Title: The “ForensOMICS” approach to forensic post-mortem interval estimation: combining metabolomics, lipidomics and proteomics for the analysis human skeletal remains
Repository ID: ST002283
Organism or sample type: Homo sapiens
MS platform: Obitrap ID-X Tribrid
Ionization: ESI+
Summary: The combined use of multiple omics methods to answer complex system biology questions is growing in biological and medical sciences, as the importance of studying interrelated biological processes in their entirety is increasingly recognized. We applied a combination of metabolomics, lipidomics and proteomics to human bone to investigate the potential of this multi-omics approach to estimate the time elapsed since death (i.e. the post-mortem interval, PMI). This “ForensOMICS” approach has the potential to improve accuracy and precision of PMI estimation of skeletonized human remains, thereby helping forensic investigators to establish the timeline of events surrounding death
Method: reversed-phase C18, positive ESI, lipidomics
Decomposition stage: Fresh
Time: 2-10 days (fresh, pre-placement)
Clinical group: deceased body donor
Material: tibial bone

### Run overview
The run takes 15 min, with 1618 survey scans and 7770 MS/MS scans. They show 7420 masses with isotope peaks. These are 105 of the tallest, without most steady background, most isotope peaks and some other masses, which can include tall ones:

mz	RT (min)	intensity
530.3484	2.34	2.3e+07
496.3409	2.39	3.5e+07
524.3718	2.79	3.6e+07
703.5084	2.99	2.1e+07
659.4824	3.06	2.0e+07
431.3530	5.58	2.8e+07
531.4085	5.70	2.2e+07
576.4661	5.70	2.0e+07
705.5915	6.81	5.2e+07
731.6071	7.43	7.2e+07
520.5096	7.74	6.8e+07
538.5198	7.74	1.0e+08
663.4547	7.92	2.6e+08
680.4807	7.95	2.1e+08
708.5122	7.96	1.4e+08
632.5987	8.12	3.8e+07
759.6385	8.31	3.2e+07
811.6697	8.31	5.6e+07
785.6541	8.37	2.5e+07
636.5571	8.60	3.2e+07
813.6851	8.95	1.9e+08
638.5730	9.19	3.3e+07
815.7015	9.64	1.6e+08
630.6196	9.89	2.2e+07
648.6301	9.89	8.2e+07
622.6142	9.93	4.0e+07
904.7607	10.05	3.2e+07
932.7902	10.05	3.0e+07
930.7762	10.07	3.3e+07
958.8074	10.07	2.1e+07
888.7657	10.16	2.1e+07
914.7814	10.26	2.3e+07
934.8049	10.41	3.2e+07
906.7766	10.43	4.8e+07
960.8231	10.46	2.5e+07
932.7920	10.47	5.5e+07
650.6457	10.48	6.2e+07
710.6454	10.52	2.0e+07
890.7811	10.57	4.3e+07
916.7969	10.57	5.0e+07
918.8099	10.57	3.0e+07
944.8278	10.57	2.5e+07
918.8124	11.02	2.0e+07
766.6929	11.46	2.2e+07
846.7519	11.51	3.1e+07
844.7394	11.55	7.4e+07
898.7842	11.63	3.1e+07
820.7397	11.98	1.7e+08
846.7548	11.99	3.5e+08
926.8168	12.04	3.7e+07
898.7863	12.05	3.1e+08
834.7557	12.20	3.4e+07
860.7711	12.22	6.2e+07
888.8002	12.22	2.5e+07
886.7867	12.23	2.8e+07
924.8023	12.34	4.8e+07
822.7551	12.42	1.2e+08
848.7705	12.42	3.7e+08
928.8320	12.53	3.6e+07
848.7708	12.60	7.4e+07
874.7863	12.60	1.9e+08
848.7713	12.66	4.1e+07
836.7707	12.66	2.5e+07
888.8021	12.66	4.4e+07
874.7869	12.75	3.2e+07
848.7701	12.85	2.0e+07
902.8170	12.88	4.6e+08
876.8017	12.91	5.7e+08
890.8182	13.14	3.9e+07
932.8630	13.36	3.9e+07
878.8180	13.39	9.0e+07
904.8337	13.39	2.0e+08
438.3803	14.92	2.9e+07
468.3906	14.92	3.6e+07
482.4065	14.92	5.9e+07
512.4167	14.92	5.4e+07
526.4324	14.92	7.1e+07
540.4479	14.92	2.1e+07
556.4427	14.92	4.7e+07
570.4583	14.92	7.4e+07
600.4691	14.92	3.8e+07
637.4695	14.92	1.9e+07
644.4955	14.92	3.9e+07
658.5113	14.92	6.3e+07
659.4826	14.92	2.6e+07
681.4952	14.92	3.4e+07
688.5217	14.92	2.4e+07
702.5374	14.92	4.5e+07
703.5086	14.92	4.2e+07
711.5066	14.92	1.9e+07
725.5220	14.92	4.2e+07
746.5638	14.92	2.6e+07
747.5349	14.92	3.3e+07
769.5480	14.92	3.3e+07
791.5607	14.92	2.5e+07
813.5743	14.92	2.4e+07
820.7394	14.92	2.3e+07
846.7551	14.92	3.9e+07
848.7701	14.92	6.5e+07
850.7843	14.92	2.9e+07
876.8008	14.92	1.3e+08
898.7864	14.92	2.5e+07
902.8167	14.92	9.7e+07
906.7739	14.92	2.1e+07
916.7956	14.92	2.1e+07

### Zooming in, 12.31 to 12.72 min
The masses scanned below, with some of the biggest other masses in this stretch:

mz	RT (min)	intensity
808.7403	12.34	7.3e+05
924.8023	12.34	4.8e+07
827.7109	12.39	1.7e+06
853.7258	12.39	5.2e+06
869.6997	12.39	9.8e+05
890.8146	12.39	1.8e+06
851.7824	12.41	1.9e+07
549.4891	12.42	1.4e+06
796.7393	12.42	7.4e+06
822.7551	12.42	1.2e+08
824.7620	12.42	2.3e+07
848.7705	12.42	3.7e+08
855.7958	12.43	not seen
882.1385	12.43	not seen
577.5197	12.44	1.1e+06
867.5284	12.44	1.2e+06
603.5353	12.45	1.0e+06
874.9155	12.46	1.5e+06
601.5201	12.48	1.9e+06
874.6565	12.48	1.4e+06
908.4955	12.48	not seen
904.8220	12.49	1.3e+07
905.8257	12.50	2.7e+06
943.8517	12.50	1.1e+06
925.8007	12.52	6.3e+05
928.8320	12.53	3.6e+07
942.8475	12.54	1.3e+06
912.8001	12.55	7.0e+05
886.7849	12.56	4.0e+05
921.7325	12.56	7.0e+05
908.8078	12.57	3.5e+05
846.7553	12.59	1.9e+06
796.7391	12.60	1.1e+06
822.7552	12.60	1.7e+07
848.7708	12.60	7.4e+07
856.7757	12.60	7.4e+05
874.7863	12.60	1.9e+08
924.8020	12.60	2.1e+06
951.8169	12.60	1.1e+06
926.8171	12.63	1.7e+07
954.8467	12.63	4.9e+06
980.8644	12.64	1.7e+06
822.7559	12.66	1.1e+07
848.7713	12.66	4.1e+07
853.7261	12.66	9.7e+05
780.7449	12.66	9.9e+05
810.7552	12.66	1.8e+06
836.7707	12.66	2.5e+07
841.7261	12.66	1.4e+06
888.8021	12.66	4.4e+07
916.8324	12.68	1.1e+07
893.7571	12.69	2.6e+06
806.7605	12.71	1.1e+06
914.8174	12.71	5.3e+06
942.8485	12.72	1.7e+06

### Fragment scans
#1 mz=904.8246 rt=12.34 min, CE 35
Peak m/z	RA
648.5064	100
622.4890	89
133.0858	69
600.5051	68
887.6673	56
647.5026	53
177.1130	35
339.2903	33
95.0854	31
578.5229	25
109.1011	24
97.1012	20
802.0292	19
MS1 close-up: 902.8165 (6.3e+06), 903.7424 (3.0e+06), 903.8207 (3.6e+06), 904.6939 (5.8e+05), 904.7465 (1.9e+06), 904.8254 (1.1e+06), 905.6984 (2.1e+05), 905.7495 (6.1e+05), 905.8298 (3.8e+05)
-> Composition C57H108NO6+; not identified further. The selected precursor is its M+2 isotope peak. The spectrum may be mixed.

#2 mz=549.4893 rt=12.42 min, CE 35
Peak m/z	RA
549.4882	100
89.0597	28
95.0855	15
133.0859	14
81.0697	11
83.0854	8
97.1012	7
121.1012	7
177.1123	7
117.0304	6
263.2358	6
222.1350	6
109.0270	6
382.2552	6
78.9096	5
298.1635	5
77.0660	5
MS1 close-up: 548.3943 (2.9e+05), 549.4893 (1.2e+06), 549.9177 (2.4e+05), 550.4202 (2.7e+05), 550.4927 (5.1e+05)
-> By mass alone: 121.1012 C9H13+, 97.1012 C7H13+, 95.0855 C7H11+, 89.0597 C4H9O2+, 83.0854 C6H11+, 81.0697 C6H9+.

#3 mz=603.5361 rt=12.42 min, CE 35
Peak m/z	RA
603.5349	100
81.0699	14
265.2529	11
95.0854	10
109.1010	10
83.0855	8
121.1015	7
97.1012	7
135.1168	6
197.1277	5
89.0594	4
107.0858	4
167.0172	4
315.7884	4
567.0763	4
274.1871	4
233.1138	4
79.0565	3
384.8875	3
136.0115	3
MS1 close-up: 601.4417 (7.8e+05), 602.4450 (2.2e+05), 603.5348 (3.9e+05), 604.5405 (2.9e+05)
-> Ion formula probably C39H71O4+. Estimated probability 0.73.
Peak formulas, by exact mass:
81.0699 = C6H9+
83.0855 = C6H11+
95.0854 = C7H11+
97.1012 = C7H13+
107.0858 = C8H11+
109.1010 = C8H13+
121.1015 = C9H13+
135.1168 = C10H15+
265.2529 = C18H33O+
603.5349 = C39H71O4+ (precursor)

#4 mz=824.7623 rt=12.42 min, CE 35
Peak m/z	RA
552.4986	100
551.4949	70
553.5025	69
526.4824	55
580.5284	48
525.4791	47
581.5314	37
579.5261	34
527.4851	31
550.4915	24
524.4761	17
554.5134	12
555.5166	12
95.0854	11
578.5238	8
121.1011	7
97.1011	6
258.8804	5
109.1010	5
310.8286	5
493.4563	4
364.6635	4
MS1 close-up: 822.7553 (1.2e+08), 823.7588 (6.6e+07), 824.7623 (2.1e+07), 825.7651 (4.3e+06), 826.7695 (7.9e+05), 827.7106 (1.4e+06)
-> Ion formula probably C51H100NO6+. The selected precursor is its M+2 isotope peak.

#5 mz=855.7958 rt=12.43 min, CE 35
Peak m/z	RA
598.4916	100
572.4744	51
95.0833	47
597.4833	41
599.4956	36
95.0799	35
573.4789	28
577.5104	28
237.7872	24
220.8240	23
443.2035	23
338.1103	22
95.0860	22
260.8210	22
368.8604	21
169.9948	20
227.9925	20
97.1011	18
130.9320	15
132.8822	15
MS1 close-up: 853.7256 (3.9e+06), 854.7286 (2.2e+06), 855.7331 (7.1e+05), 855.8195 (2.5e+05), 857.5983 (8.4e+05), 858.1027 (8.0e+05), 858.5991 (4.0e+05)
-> By mass alone: 97.1011 C7H13+, 95.0860 C7H11+.

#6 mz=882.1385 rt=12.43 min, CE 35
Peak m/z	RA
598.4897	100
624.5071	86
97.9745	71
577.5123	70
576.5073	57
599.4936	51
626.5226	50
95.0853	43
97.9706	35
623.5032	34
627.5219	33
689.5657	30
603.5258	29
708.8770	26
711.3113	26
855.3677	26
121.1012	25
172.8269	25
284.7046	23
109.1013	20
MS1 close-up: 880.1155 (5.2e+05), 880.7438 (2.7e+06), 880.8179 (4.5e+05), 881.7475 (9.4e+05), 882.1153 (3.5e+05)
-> By mass alone: 121.1012 C9H13+, 109.1013 C8H13+, 95.0853 C7H11+.

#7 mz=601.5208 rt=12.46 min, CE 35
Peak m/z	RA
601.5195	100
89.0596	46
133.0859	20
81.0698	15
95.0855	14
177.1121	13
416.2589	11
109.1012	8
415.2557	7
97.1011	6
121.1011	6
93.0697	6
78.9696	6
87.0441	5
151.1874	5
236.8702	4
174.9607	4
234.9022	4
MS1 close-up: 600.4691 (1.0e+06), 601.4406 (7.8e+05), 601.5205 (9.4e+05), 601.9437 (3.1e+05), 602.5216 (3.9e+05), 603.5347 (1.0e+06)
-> Ion formula probably C39H69O4+. The spectrum may be mixed.
Peak formulas, by exact mass:
81.0698 = C6H9+
87.0441 = C4H7O2+
93.0697 = C7H9+
95.0855 = C7H11+
97.1011 = C7H13+
109.1012 = C8H13+
121.1011 = C9H13+
601.5195 = C39H69O4+ (precursor)

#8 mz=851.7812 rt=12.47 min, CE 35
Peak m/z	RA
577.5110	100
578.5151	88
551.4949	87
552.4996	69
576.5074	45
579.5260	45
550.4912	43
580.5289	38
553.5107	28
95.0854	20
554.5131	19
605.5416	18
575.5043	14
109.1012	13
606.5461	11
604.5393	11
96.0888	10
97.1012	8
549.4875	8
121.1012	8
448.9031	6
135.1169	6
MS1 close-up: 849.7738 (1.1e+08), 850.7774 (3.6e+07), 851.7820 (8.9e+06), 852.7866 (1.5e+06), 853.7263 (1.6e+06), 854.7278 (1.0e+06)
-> Ion formula probably C52H103N2O6+. Another ion of the same compound would help confirm this.

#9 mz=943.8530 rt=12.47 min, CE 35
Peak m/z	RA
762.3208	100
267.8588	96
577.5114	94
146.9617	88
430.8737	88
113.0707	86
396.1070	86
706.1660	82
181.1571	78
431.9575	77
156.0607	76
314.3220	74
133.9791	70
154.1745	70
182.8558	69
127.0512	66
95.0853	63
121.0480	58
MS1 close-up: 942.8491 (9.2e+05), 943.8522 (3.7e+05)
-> Ion formula probably C60H112NO6+. The selected precursor is its M+1 isotope peak.

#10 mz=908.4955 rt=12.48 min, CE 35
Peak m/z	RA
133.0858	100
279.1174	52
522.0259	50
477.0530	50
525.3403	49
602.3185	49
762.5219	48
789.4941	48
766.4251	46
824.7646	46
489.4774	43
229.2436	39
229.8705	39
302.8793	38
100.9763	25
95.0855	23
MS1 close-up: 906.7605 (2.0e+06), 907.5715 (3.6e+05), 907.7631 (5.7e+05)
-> By mass alone: 95.0855 C7H11+.

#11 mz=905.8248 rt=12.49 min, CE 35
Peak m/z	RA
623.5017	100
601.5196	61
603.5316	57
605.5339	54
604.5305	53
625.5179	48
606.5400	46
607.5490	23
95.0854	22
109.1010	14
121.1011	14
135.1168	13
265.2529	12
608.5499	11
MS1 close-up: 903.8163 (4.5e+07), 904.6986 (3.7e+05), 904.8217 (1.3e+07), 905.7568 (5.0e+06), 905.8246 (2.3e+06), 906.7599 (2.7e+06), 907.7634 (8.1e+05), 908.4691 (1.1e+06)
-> Ion formula probably C56H109N2O6+. Another ion of the same compound would help confirm this. Estimated probability 0.64. The spectrum may be mixed.
Peak formulas, by exact mass:
95.0854 = C7H11+
109.1010 = C8H13+
121.1011 = C9H13+
135.1168 = C10H15+
265.2529 = C18H33O+
603.5316 = C34H71N2O6+
604.5305 = C38H70NO4+
623.5017 = C36H67N2O6+

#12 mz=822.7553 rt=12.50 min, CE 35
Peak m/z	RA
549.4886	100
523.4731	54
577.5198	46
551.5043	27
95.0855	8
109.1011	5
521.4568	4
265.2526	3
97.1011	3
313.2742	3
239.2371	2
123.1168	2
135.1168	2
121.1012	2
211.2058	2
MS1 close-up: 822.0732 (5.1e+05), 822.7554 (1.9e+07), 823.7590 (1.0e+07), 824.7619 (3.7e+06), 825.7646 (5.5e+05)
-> [M+NH4]+ of TG 48:1, C51H96O6 (rule-based lipid annotation).
Peak formulas, by exact mass:
95.0855 = C7H11+
109.1011 = C8H13+
521.4568 = C33H61O4+
523.4731 = C33H63O4+
549.4886 = C35H65O4+
551.5043 = C35H67O4+
577.5198 = C37H69O4+

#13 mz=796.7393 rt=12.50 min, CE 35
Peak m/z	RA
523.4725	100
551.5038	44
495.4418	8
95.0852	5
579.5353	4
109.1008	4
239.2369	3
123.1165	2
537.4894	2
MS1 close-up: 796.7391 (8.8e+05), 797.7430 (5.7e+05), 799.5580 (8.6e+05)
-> Level 3: TG 46:0 | C49H94O6 | [M+NH4]+.
Peak formulas, by exact mass:
95.0852 = C7H11+
495.4418 = C31H59O4+
523.4725 = C33H63O4+
551.5038 = C35H67O4+
579.5353 = C37H71O4+

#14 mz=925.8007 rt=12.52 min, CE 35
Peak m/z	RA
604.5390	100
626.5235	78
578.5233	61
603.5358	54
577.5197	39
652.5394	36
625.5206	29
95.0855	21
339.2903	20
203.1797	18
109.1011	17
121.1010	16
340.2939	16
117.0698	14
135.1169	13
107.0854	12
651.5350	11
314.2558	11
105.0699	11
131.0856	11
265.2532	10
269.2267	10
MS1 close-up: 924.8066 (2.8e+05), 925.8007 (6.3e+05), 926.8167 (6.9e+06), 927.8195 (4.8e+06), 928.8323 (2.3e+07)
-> By mass alone: 135.1169 C10H15+, 131.0856 C10H11+, 121.1010 C9H13+, 117.0698 C9H9+, 109.1011 C8H13+, 107.0854 C8H11+, 105.0699 C8H9+, 95.0855 C7H11+.

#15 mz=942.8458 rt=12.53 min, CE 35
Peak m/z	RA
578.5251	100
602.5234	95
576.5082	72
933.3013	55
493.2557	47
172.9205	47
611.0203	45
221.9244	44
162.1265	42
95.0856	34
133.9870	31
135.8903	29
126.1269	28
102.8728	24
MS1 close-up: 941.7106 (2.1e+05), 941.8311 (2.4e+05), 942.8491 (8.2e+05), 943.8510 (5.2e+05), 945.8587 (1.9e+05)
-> Ion formula probably C60H112NO6+. A better scan would help confirm this.

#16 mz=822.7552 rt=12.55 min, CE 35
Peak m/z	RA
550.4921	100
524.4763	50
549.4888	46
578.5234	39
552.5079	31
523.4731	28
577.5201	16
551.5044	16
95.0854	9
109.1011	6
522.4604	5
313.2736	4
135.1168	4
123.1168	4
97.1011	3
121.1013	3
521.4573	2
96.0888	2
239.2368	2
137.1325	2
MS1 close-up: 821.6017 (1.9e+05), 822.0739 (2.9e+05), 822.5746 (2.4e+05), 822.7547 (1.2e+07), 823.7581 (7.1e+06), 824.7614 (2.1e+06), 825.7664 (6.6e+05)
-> Lipid: TG 48:1 (C51H96O6, [M+NH4]+).
Peak formulas, by exact mass:
95.0854 = C7H11+
109.1011 = C8H13+
523.4731 = C33H63O4+
549.4888 = C35H65O4+
551.5044 = C35H67O4+
577.5201 = C37H69O4+

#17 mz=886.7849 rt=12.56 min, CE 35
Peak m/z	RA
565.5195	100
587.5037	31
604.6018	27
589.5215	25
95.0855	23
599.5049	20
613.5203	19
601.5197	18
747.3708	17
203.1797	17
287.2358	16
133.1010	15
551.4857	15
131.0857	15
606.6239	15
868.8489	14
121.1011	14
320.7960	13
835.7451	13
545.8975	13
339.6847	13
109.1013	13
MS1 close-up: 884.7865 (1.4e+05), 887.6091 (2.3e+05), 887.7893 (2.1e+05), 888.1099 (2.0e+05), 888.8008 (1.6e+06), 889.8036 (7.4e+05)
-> Composition C56H104NO6+; not identified further. Estimated probability 0.94. Likely class: Glycerolipids.
Peak formulas, by exact mass:
95.0855 = C7H11+
109.1013 = C8H13+
121.1011 = C9H13+
131.0857 = C10H11+
203.1797 = C15H23+
287.2358 = C20H31O+
565.5195 = C36H69O4+
587.5037 = C38H67O4+
599.5049 = C39H67O4+
601.5197 = C39H69O4+
604.6018 = C40H78NO2+
613.5203 = C40H69O4+

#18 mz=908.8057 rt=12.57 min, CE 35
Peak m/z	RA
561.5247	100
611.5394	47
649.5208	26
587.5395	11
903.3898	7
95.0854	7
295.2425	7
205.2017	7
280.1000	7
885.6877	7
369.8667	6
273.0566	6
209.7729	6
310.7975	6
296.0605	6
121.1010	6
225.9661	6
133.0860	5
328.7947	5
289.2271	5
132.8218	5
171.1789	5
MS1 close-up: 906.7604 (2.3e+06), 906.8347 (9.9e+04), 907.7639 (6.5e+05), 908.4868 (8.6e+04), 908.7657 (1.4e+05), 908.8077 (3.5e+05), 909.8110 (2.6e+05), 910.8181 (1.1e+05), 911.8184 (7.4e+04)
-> C59H106NO5+; most likely C59H102O5 as [M+NH4]+. No structure assigned. Estimated probability 0.91. Likely class: Glycerolipids.
Peak formulas, by exact mass:
95.0854 = C7H11+
121.1010 = C9H13+
295.2425 = C22H31+
561.5247 = C37H69O3+
587.5395 = C39H71O3+
611.5394 = C41H71O3+

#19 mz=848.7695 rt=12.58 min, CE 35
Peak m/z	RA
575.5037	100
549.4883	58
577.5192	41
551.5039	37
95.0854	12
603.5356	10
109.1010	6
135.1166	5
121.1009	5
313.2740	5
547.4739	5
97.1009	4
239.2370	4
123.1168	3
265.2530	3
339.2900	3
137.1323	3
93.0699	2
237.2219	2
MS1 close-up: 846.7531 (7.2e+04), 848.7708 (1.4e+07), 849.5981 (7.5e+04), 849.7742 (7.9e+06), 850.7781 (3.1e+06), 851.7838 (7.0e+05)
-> Level 3: TG 50:2 | C53H98O6 | [M+NH4]+.
Peak formulas, by exact mass:
95.0854 = C7H11+
97.1009 = C7H13+
109.1010 = C8H13+
121.1009 = C9H13+
135.1166 = C10H15+
313.2740 = C19H37O3+
547.4739 = C35H63O4+
549.4883 = C35H65O4+
551.5039 = C35H67O4+
575.5037 = C37H67O4+
577.5192 = C37H69O4+
603.5356 = C39H71O4+

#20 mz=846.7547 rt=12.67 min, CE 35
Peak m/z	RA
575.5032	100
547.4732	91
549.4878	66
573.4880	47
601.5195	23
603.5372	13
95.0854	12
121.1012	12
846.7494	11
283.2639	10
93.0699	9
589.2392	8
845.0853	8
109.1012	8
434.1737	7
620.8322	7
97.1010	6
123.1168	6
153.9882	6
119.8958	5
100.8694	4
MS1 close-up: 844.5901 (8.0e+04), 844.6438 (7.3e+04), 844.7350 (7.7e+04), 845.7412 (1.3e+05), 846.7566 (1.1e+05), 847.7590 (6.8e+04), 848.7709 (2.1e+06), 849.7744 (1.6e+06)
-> C53H100NO6+; most likely C53H96O6 as [M+NH4]+. No structure assigned. Estimated probability 0.95. Likely class: Glycerolipids.
Peak formulas, by exact mass:
93.0699 = C7H9+
95.0854 = C7H11+
97.1010 = C7H13+
109.1012 = C8H13+
121.1012 = C9H13+
123.1168 = C9H15+
283.2639 = C18H35O2+
547.4732 = C35H63O4+
549.4878 = C35H65O4+
573.4880 = C37H65O4+
575.5032 = C37H67O4+
601.5195 = C39H69O4+
846.7494 = C53H100NO6+ (precursor)

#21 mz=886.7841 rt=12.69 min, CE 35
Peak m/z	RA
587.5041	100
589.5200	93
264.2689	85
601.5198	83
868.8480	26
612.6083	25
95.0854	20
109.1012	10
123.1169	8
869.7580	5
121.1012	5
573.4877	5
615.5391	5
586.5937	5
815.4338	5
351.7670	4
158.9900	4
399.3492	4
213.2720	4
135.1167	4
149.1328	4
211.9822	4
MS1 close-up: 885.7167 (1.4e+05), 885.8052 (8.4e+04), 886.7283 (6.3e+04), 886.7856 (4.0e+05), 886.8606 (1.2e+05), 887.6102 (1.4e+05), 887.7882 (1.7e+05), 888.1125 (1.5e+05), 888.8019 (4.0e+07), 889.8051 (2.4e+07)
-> Composition C56H104NO6+; not identified further. Estimated probability 0.99. Likely class: Glycerolipids.
Peak formulas, by exact mass:
95.0854 = C7H11+
109.1012 = C8H13+
121.1012 = C9H13+
123.1169 = C9H15+
264.2689 = C18H34N+
573.4877 = C37H65O4+
586.5937 = C40H76NO+
587.5041 = C38H67O4+
589.5200 = C38H69O4+
601.5198 = C39H69O4+
612.6083 = C42H78NO+
869.7580 = C56H101O6+ loss of NH3

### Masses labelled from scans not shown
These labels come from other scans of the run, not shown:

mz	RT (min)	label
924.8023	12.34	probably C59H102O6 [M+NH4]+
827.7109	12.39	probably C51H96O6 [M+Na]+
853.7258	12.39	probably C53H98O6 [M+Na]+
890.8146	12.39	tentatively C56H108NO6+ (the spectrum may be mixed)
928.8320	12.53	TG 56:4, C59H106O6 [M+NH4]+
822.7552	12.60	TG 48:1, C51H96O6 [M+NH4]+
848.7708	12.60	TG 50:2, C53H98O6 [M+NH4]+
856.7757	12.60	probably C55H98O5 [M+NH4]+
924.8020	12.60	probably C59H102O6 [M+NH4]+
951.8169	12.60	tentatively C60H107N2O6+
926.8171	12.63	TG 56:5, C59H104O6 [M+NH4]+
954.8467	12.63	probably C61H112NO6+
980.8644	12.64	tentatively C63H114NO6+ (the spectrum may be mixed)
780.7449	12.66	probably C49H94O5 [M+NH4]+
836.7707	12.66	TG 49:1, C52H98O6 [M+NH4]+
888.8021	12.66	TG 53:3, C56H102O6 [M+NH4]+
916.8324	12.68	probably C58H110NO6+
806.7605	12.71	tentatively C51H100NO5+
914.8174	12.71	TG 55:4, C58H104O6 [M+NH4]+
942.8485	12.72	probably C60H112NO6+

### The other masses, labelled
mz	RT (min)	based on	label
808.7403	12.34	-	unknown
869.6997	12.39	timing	probably [M+K]+ of the molecule that gives 853.7258 (C53H98O6)
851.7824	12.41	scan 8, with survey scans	probably an isotope peak of 848.7705, and not the ion that its scan alone suggests
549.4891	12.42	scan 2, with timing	probably an in-source fragment of the molecule that gives 848.7705 (TG 50:2)
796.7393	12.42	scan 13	TG 46:0, C49H94O6 [M+NH4]+
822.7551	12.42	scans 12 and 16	TG 48:1, C51H96O6 [M+NH4]+
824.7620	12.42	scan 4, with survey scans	probably an isotope peak of 822.7551
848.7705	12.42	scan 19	TG 50:2, C53H98O6 [M+NH4]+
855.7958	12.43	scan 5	unknown
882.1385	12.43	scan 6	unknown
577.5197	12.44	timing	probably an in-source fragment of the molecule that gives 848.7705 (TG 50:2)
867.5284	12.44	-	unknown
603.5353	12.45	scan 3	tentatively C39H71O4+
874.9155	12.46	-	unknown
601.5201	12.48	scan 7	tentatively C39H69O4+ (the spectrum may be mixed)
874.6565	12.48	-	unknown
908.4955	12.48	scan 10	unknown
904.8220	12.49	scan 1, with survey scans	probably an isotope peak of 900.8015
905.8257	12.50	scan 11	tentatively C56H109N2O6+ (the spectrum may be mixed)
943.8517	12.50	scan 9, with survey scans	probably an isotope peak of 942.8475
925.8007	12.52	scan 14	unknown
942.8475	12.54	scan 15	tentatively C60H112NO6+
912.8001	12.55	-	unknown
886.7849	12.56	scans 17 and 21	C56H104NO6+
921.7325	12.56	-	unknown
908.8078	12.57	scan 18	probably C59H102O5 [M+NH4]+
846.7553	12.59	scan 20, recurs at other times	probably C53H96O6 [M+NH4]+ (perhaps background, or a peak's tail)
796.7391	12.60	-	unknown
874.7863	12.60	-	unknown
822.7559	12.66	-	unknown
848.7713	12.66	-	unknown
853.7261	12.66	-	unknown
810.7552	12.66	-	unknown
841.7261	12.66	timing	probably [M+Na]+ of the molecule that gives 836.7707 (TG 49:1)
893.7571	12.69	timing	probably [M+Na]+ of the molecule that gives 888.8021 (TG 53:3)

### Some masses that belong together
- At 12.39 min, 2 masses probably come from one molecule, C53H98O6: 853.7258 [M+Na]+ and 869.6997 [M+K]+.
- At 12.42 min, 3 masses probably come from one molecule, TG 50:2 (C53H98O6): 848.7705 [M+NH4]+, 549.4891 fragment and 577.5197 fragment.
- At 12.66 min, 2 masses probably come from one molecule, TG 53:3 (C56H102O6): 888.8021 [M+NH4]+ and 893.7571 [M+Na]+.
- At 12.66 min, 2 masses probably come from one molecule, TG 49:1 (C52H98O6): 836.7707 [M+NH4]+ and 841.7261 [M+Na]+.